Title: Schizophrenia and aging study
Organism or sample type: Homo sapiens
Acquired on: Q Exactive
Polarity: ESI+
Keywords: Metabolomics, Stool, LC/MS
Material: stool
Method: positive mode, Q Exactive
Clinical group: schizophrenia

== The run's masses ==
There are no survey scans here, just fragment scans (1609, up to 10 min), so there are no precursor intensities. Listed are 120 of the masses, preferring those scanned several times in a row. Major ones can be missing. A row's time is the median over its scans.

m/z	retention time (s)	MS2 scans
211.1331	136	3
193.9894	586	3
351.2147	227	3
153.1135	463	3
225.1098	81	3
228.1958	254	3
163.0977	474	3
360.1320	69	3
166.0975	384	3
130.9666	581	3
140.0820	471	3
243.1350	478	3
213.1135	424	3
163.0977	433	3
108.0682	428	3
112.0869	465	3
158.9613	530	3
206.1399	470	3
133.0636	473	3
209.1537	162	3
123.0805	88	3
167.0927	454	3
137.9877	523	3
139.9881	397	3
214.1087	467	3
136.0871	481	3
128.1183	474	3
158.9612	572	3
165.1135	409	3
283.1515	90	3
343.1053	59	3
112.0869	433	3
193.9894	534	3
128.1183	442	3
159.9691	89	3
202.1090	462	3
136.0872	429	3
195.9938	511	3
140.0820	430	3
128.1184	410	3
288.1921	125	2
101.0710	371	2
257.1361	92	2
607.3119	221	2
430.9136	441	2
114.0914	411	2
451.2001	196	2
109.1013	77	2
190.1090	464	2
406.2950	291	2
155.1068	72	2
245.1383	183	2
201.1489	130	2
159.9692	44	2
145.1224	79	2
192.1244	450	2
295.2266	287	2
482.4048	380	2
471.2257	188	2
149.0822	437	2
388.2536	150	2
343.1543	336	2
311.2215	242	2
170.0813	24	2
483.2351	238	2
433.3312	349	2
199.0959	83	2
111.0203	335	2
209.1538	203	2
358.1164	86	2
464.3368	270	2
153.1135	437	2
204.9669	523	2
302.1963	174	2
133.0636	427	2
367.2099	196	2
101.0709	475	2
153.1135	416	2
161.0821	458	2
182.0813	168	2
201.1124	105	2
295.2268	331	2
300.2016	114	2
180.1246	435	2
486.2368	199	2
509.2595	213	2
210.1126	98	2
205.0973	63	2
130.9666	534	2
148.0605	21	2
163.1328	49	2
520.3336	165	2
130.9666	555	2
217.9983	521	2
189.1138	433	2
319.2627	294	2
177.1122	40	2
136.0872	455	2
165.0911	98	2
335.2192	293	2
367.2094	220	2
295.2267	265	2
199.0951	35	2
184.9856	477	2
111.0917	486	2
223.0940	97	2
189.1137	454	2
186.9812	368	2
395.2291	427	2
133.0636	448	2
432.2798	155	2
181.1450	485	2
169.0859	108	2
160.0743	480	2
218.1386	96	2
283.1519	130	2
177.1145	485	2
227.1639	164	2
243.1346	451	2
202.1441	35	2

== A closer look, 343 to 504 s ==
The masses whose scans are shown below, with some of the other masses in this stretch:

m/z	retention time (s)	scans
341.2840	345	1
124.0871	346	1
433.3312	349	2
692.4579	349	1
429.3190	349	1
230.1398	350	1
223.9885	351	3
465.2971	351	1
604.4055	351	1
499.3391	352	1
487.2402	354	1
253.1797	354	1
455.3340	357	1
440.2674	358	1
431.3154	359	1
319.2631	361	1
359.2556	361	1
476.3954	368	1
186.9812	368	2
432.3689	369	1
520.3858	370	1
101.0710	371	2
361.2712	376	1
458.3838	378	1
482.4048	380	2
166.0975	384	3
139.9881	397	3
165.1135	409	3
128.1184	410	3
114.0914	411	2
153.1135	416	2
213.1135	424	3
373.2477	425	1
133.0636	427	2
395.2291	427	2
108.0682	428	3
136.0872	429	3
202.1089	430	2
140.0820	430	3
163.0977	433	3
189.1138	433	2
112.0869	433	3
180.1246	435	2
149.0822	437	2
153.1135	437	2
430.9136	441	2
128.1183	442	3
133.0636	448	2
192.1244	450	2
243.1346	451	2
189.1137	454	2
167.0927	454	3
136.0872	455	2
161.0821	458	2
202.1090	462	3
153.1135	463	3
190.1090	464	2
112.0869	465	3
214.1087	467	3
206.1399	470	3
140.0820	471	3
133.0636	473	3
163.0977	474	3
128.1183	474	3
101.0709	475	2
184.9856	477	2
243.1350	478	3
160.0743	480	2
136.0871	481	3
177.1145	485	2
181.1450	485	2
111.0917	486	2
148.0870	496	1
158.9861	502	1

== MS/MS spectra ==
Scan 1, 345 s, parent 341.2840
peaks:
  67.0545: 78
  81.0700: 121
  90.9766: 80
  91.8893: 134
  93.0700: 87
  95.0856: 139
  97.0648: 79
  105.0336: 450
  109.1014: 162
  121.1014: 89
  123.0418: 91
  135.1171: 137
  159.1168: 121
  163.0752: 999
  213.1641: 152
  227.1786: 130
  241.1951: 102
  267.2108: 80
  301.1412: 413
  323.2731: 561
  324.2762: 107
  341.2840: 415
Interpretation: Best ion formula, uncertain: C24H37O+. (p = 0.74).
Fragment ions:
  341.2840 precursor
  323.2731 C24H35+ (loss of H2O)
  267.2108 C20H27+ (loss of C4H10O)
  241.1951 C18H25+ (loss of C6H12O)
  213.1641 C16H21+ (loss of C8H16O)
  159.1168 C12H15+ (loss of C12H22O)
  135.1171 C10H15+
  121.1014 C9H13+
  109.1014 C8H13+
  105.0336 C7H5O+
  97.0648 C6H9O+
  95.0856 C7H11+
  93.0700 C7H9+
  81.0700 C6H9+
  67.0545 C5H7+
Chance of each structure for C24H36O [M+H]+:
  C#CCC(C)C1CCC2C3CC=C4CC(O)CCC4(C)C3CCC12C (0.17)
  other (0.83)

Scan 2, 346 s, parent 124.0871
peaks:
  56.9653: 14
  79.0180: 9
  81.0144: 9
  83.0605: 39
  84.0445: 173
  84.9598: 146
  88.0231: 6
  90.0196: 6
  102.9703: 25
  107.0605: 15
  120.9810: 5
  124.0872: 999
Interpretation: Best ion formula, uncertain: C6H10N3+. This spectrum alone may not be enough to confirm it.

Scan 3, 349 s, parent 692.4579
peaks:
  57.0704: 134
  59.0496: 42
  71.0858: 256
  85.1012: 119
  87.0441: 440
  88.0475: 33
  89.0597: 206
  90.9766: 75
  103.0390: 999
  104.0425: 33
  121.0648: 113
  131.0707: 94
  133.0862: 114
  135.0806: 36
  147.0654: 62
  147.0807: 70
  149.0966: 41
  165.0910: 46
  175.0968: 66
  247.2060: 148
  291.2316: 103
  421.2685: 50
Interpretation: Tentatively CCCCCCCCCc1ccc(OCCOCCOCCOCCOCCOCCOCCOCCOCCOCC(=O)O)cc1 or a related isomer (C35H62O12, [M+NH4]+). (p = 0.53).
Fragment ions:
  291.2316 C19H31O2+
  247.2060 C17H27O+
  175.0968 C8H15O4+
  165.0910 C10H13O2+
  149.0966 C10H13O+
  147.0807 C10H11O+
  147.0654 C6H11O4+
  133.0862 C6H13O3+
  131.0707 C6H11O3+
  121.0648 C8H9O+
  103.0390 C4H7O3+
  89.0597 C4H9O2+
  87.0441 C4H7O2+
  85.1012 C6H13+
  71.0858 C5H11+
  59.0496 C3H7O+
  57.0704 C4H9+
Chance of each structure for C35H62O12 [M+NH4]+:
  CCCCCCCCCc1ccc(OCCOCCOCCOCCOCCOCCOCCOCCOCCOCC(=O)O)cc1 (0.42)
  CCC(C)CCC(CC)c1ccc(OCCOCCOCCOCCOCCOCCOCCOCCOCCOCC(=O)O)cc1 (0.06)
  other (0.52)

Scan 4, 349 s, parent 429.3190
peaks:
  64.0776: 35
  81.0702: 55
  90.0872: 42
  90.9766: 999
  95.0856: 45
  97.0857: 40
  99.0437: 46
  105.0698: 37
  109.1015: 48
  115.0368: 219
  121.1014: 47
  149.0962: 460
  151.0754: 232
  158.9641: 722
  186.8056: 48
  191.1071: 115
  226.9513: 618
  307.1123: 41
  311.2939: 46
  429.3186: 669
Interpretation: Best ion formula, uncertain: C22H46NaO6+. This scan alone may not settle the call. Much of the strong signal is not assigned to this ion.

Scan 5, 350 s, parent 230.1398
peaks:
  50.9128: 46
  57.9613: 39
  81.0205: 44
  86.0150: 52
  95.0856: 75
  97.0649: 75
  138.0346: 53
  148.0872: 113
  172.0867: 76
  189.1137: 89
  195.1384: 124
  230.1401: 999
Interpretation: Best ion formula, uncertain: C12H16N5+. This ion alone may not settle the call. (p = 0.67).
Fragment ions:
  230.1401 precursor
  189.1137 C10H13N4+ (loss of C2H3N)
  172.0867 C10H10N3+ (loss of C2H6N2)
  148.0872 C8H10N3+ (loss of C4H6N2)
  95.0856 C7H11+ (loss of C5H5N5)

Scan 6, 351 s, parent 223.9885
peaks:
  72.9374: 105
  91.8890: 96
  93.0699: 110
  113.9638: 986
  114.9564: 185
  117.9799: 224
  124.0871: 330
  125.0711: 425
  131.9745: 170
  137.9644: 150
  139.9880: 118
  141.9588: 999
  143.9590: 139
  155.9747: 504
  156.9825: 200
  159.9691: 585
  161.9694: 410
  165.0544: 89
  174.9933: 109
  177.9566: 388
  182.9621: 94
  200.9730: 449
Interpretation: Reads as inorganic or metal-containing ion. (p = 0.80)

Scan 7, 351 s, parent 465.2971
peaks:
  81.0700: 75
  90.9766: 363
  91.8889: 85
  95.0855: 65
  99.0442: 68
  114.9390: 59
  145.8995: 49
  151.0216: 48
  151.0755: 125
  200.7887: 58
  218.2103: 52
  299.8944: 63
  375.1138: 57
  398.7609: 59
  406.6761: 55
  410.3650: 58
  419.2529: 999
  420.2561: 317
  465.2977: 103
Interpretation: Small ions: 151.0755 C9H11O2+, 99.0442 C5H7O2+, 95.0855 C7H11+, 81.0700 C6H9+. No confident formula. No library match.

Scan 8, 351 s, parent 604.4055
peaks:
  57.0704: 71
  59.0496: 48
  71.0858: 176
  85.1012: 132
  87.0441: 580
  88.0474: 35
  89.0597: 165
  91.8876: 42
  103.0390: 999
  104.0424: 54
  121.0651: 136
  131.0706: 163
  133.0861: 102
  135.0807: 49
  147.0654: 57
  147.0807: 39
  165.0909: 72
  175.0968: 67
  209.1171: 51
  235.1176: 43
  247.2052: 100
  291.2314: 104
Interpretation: Tentatively CCCCCCCCCc1ccc(OCCOCCOCCOCCOCCOCCOCCOCC(=O)O)cc1 or a related isomer (C31H54O10, [M+NH4]+). (p = 0.52). Class: Phenol ethers.
Fragment ions:
  291.2314 C19H31O2+
  247.2052 C17H27O+
  235.1176 C10H19O6+
  209.1171 C12H17O3+
  175.0968 C8H15O4+
  165.0909 C10H13O2+
  147.0654 C6H11O4+
  135.0807 C9H11O+
  133.0861 C6H13O3+
  131.0706 C6H11O3+
  121.0651 C8H9O+
  103.0390 C4H7O3+
  89.0597 C4H9O2+
  87.0441 C4H7O2+
  85.1012 C6H13+
  71.0858 C5H11+
  59.0496 C3H7O+
  57.0704 C4H9+
Chance of each structure for C31H54O10 [M+NH4]+:
  CCCCCCCCCc1ccc(OCCOCCOCCOCCOCCOCCOCCOCC(=O)O)cc1 (0.39)
  CCC(C)CCC(CC)c1ccc(OCCOCCOCCOCCOCCOCCOCCOCC(=O)O)cc1 (0.05)
  CCCCCCC(C)(C)c1ccc(OCCOCCOCCOCCOCCOCCOCCOCC(=O)O)cc1 (in silico) (0.03)
  other (0.53)

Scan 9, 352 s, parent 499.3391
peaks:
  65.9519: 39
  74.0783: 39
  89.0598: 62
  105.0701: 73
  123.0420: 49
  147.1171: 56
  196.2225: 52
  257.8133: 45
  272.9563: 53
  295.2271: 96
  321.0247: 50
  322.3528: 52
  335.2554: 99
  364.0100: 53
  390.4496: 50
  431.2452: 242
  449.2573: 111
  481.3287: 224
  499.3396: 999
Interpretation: Best ion formula, uncertain: C29H48NaO5+. This ion alone may not settle the call.

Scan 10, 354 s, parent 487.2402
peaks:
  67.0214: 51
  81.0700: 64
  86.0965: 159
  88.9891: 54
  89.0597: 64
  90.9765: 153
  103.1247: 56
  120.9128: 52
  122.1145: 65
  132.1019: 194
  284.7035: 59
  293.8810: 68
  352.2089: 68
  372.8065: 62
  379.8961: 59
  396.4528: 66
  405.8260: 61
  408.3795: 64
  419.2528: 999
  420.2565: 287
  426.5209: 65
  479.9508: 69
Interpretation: Small ions: 132.1019 C6H14NO2+, 89.0597 C4H9O2+, 86.0965 C5H12N+, 81.0700 C6H9+. No confident formula. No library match.

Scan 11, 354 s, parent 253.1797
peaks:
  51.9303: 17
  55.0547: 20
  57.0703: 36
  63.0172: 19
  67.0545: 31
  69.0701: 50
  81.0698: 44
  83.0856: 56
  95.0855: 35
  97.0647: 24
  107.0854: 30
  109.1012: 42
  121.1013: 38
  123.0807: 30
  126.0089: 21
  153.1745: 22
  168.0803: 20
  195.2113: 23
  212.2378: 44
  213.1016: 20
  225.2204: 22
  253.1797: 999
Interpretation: Composition C15H25O3+; not identified further. (p = 0.99).
Fragment ions:
  253.1797 precursor
  123.0807 C8H11O+ (loss of C7H14O2)
  121.1013 C9H13+ (loss of C6H12O3)
  109.1012 C8H13+ (loss of C7H12O3)
  107.0854 C8H11+ (loss of C7H14O3)
  97.0647 C6H9O+ (loss of C9H16O2)
  95.0855 C7H11+ (loss of C8H14O3)
  83.0856 C6H11+ (loss of C9H14O3)
  81.0698 C6H9+ (loss of C9H16O3)
  69.0701 C5H9+ (loss of C10H16O3)
  67.0545 C5H7+ (loss of C10H18O3)
  57.0703 C4H9+ (loss of C11H16O3)
  55.0547 C4H7+ (loss of C11H18O3)

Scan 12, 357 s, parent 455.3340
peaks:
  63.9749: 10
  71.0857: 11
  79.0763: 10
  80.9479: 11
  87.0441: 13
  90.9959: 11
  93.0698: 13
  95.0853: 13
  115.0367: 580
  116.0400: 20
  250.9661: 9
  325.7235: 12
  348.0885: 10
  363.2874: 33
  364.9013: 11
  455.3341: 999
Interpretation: Likely formula C24H48O6 ([M+Na]+, ion C24H48NaO6+). (p = 0.98).
Fragment ions:
  455.3341 precursor
  363.2874 C21H40NaO3+ (loss of C3H8O3)
  115.0367 C3H8NaO3+

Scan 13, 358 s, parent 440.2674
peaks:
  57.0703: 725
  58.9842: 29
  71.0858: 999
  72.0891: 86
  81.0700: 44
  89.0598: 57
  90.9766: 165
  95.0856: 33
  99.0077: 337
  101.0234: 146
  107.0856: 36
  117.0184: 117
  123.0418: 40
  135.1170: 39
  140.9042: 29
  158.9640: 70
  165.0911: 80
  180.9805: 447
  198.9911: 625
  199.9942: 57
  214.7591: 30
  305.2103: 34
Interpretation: Docusate, C20H38O7S, [M+NH4]+, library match (level 2). SMILES CCCCC(CC)COC(=O)CC(C(=O)OCC(CC)CCCC)S(=O)(=O)O. Class: Lipids and lipid-like molecules / Fatty Acyls.
Fragment ions:
  198.9911 C4H7O7S+
  180.9805 C4H5O6S+
  117.0184 C4H5O4+
  101.0234 C4H5O3+
  99.0077 C4H3O3+
  71.0858 C5H11+
  57.0703 C4H9+ from *CCCC

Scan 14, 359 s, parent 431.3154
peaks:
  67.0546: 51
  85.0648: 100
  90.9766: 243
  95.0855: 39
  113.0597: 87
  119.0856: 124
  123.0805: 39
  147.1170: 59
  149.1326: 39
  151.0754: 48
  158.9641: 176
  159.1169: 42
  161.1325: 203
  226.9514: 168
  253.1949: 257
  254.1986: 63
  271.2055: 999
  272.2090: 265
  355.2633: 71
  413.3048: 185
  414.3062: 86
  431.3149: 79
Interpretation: Composition C27H43O4+; not identified further. (p = 1.00). Class: Steroids and steroid derivatives.
Fragment ions:
  431.3149 precursor
  413.3048 C27H41O3+ (loss of H2O)
  355.2633 C24H35O2+ (loss of C3H8O2)
  271.2055 C19H27O+ (loss of C8H16O3)
  253.1949 C19H25+ (loss of C8H18O4)
  161.1325 C12H17+
  159.1169 C12H15+
  151.0754 C9H11O2+
  147.1170 C11H15+
  119.0856 C9H11+
  113.0597 C6H9O2+
  85.0648 C5H9O+
  67.0546 C5H7+

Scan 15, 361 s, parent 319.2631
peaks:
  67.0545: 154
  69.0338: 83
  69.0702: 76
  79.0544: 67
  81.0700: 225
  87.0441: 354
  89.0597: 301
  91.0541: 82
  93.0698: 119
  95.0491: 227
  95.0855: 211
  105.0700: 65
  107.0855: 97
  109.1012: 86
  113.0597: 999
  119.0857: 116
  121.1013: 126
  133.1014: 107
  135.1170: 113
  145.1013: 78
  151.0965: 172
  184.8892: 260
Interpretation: Composition C21H35O2+; not identified further. (p = 0.98).
Fragment ions:
  145.1013 C11H13+ (loss of C10H22O2)
  135.1170 C10H15+ (loss of C11H20O2)
  133.1014 C10H13+ (loss of C11H22O2)
  121.1013 C9H13+ (loss of C12H22O2)
  119.0857 C9H11+
  113.0597 C6H9O2+
  109.1012 C8H13+
  107.0855 C8H11+
  105.0700 C8H9+
  95.0855 C7H11+
  95.0491 C6H7O+
  93.0698 C7H9+
  91.0541 C7H7+
  87.0441 C4H7O2+
  81.0700 C6H9+
  79.0544 C6H7+
  69.0702 C5H9+
  69.0338 C4H5O+
  67.0545 C5H7+

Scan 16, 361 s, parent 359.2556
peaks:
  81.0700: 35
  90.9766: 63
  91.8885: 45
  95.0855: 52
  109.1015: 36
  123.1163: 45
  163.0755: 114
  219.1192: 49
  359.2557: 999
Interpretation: Composition C21H36NaO3+; not identified further. This ion alone may not settle the call. (p = 0.97).
Fragment ions:
  359.2557 precursor
  163.0755 C10H11O2+
  123.1163 C9H15+
  109.1015 C8H13+
  95.0855 C7H11+
  81.0700 C6H9+

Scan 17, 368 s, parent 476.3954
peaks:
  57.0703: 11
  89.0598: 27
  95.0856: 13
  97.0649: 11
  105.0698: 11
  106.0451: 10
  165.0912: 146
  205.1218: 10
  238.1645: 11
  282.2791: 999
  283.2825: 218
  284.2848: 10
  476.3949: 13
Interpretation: Small ions: 165.0912 C10H13O2+. Ranked ion formulas (unconfirmed): C26H54NO6+ 0.39. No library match.

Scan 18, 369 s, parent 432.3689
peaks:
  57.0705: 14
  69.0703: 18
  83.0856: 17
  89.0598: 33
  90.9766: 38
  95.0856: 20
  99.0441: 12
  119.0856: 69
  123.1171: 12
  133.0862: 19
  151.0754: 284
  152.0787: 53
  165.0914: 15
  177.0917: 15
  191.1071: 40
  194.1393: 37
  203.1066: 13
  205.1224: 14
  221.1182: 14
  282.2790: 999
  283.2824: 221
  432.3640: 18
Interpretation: Best ion formula, uncertain: C24H50NO5+. (p = 0.57).
Fragment ions:
  432.3640 precursor
  282.2790 C18H36NO+ (loss of C6H14O4)
  191.1071 C12H15O2+
  151.0754 C9H11O2+
  119.0856 C9H11+
Chance of each structure for C24H49NO5 [M+H]+:
  CCCCCCCCCCCCCCCC(=O)NCCOCCOCCOCCO (0.11)
  other (0.89)

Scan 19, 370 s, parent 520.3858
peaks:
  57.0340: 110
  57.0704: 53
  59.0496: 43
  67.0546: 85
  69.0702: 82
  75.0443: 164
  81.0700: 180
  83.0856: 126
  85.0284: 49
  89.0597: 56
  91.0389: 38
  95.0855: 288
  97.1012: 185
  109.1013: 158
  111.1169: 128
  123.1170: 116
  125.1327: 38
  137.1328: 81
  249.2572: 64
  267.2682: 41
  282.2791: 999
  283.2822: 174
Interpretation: Small ions: 137.1328 C10H17+, 123.1170 C9H15+, 111.1169 C8H15+, 109.1013 C8H13+, 97.1012 C7H13+, 95.0855 C7H11+, 89.0597 C4H9O2+, 83.0856 C6H11+, 81.0700 C6H9+, 75.0443 C3H7O2+, 69.0702 C5H9+, 67.0546 C5H7+, 57.0704 C4H9+, 57.0340 C3H5O+. No confident formula. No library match.

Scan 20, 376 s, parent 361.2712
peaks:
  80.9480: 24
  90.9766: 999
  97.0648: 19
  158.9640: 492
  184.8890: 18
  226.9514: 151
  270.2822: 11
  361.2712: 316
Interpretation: Composition C21H38NaO3+; not identified further. This ion alone may not settle the call. Much of the strong signal is not assigned to this ion.

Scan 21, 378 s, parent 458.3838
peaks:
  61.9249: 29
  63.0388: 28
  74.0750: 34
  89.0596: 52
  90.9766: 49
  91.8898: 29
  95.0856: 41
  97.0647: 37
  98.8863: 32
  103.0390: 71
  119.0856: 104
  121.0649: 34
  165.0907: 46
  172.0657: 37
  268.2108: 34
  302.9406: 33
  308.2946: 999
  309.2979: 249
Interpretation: Best ion formula, uncertain: C26H52NO5+. (p = 0.61).
Fragment ions:
  308.2946 C20H38NO+ (loss of C6H14O4)
  165.0907 C10H13O2+
  119.0856 C9H11+
  103.0390 C4H7O3+
  95.0856 C7H11+
Chance of each structure for C26H51NO5 [M+H]+:
  CCCCCCCCC=CCCCCCCCC(=O)NCCOCCOCCOCCO (0.34)
  other (0.66)

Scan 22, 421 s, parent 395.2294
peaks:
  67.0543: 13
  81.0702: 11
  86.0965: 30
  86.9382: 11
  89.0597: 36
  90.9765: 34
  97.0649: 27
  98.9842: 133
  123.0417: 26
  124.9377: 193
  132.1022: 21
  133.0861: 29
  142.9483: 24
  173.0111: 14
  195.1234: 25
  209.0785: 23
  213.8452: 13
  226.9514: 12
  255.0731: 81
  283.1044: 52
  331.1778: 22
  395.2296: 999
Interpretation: Small ions: 133.0861 C6H13O3+, 132.1022 C6H14NO2+, 97.0649 C6H9O+, 89.0597 C4H9O2+, 86.0965 C5H12N+, 81.0702 C6H9+, 67.0543 C5H7+. No confident formula. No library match.

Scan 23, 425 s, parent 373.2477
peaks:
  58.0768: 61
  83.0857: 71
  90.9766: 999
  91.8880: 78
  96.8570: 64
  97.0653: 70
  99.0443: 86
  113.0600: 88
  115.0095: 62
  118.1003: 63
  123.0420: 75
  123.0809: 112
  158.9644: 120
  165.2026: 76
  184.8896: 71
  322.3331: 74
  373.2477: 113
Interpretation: Small ions: 123.0809 C8H11O+, 113.0600 C6H9O2+, 99.0443 C5H7O2+, 97.0653 C6H9O+, 83.0857 C6H11+. No confident formula. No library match.

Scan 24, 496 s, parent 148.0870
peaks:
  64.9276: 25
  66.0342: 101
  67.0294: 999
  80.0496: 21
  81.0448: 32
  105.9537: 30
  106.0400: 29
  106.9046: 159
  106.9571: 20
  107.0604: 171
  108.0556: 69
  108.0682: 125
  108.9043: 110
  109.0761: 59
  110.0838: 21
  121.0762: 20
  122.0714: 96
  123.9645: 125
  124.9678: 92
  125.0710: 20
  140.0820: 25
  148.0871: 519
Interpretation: Best ion formula, uncertain: C8H10N3+. (p = 0.70).
Fragment ions:
  148.0871 precursor
  122.0714 C6H8N3+ (loss of C2H2)
  109.0761 C6H9N2+ (loss of C2HN)
  108.0682 C6H8N2+•
  108.0556 C5H6N3+ (loss of C3H4)
  107.0604 C6H7N2+ (loss of C2H3N)
  67.0294 C3H3N2+ (loss of C5H7N)
  66.0342 C4H4N+ (loss of C4H6N2)

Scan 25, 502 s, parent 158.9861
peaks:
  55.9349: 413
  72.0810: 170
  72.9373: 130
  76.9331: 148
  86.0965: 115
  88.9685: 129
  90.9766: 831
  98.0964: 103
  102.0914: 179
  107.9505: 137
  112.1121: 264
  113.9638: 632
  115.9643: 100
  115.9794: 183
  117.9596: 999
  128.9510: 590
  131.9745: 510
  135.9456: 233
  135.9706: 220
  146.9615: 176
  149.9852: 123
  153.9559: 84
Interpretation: Reads as inorganic or metal-containing ion. (p = 0.80)

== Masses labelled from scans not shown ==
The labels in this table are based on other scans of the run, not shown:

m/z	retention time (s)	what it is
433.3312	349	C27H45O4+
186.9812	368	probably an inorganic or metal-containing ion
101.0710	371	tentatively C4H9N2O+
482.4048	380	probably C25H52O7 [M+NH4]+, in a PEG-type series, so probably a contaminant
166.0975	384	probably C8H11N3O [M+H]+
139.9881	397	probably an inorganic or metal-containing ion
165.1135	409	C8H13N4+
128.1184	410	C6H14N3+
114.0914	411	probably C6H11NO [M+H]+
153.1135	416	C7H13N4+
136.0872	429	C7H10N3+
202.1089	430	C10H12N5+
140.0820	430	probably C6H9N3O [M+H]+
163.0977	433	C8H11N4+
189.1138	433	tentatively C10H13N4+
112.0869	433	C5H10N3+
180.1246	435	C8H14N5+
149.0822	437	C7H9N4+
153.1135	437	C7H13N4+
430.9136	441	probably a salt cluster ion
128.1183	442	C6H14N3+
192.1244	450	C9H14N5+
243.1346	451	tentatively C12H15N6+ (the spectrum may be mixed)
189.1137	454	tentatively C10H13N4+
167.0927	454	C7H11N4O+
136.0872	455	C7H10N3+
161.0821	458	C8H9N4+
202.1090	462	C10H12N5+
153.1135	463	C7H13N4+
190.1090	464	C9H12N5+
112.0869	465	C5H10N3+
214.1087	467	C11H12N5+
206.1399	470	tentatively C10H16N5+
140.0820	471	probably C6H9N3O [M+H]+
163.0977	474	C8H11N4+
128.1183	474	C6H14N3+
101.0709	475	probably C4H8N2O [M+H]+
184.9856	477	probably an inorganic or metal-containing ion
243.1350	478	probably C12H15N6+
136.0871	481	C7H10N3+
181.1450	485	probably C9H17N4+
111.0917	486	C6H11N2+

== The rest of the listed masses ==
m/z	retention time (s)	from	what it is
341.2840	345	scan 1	tentatively C24H37O+
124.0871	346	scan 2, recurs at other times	tentatively C6H10N3+ (perhaps background, or a peak's tail)
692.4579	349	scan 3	tentatively CCCCCCCCCc1ccc(OCCOCCOCCOCCOCCOCCOCCOCCOCCOCC(=O)O)cc1 or an isomer, C35H62O12 [M+NH4]+, usually a lab contaminant
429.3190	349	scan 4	tentatively C22H46NaO6+ (the spectrum may be mixed)
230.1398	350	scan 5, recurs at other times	tentatively C12H16N5+ (perhaps background, or a peak's tail)
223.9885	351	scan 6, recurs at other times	probably an inorganic or metal-containing ion (perhaps background, or a peak's tail)
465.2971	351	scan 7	no label
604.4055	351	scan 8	tentatively CCCCCCCCCc1ccc(OCCOCCOCCOCCOCCOCCOCCOCC(=O)O)cc1 or an isomer, C31H54O10 [M+NH4]+, usually a lab contaminant
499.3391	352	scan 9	tentatively C29H48NaO5+
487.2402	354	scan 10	no label
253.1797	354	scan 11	C15H25O3+
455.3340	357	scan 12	probably C24H48O6 [M+Na]+
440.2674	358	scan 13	putatively Docusate, C20H38O7S [M+NH4]+, usually a lab contaminant
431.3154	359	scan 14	C27H43O4+
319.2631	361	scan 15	C21H35O2+
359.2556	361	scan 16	probably C21H36NaO3+
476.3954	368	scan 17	no label
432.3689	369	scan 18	tentatively C24H50NO5+
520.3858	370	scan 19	no label
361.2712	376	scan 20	probably C21H38NaO3+ (the spectrum may be mixed)
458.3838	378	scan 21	tentatively C26H52NO5+
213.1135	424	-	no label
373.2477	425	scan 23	no label
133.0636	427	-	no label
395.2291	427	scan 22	no label
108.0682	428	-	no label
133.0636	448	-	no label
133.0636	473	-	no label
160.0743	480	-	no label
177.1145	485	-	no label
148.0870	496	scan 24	tentatively C8H10N3+
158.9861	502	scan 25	probably an inorganic or metal-containing ion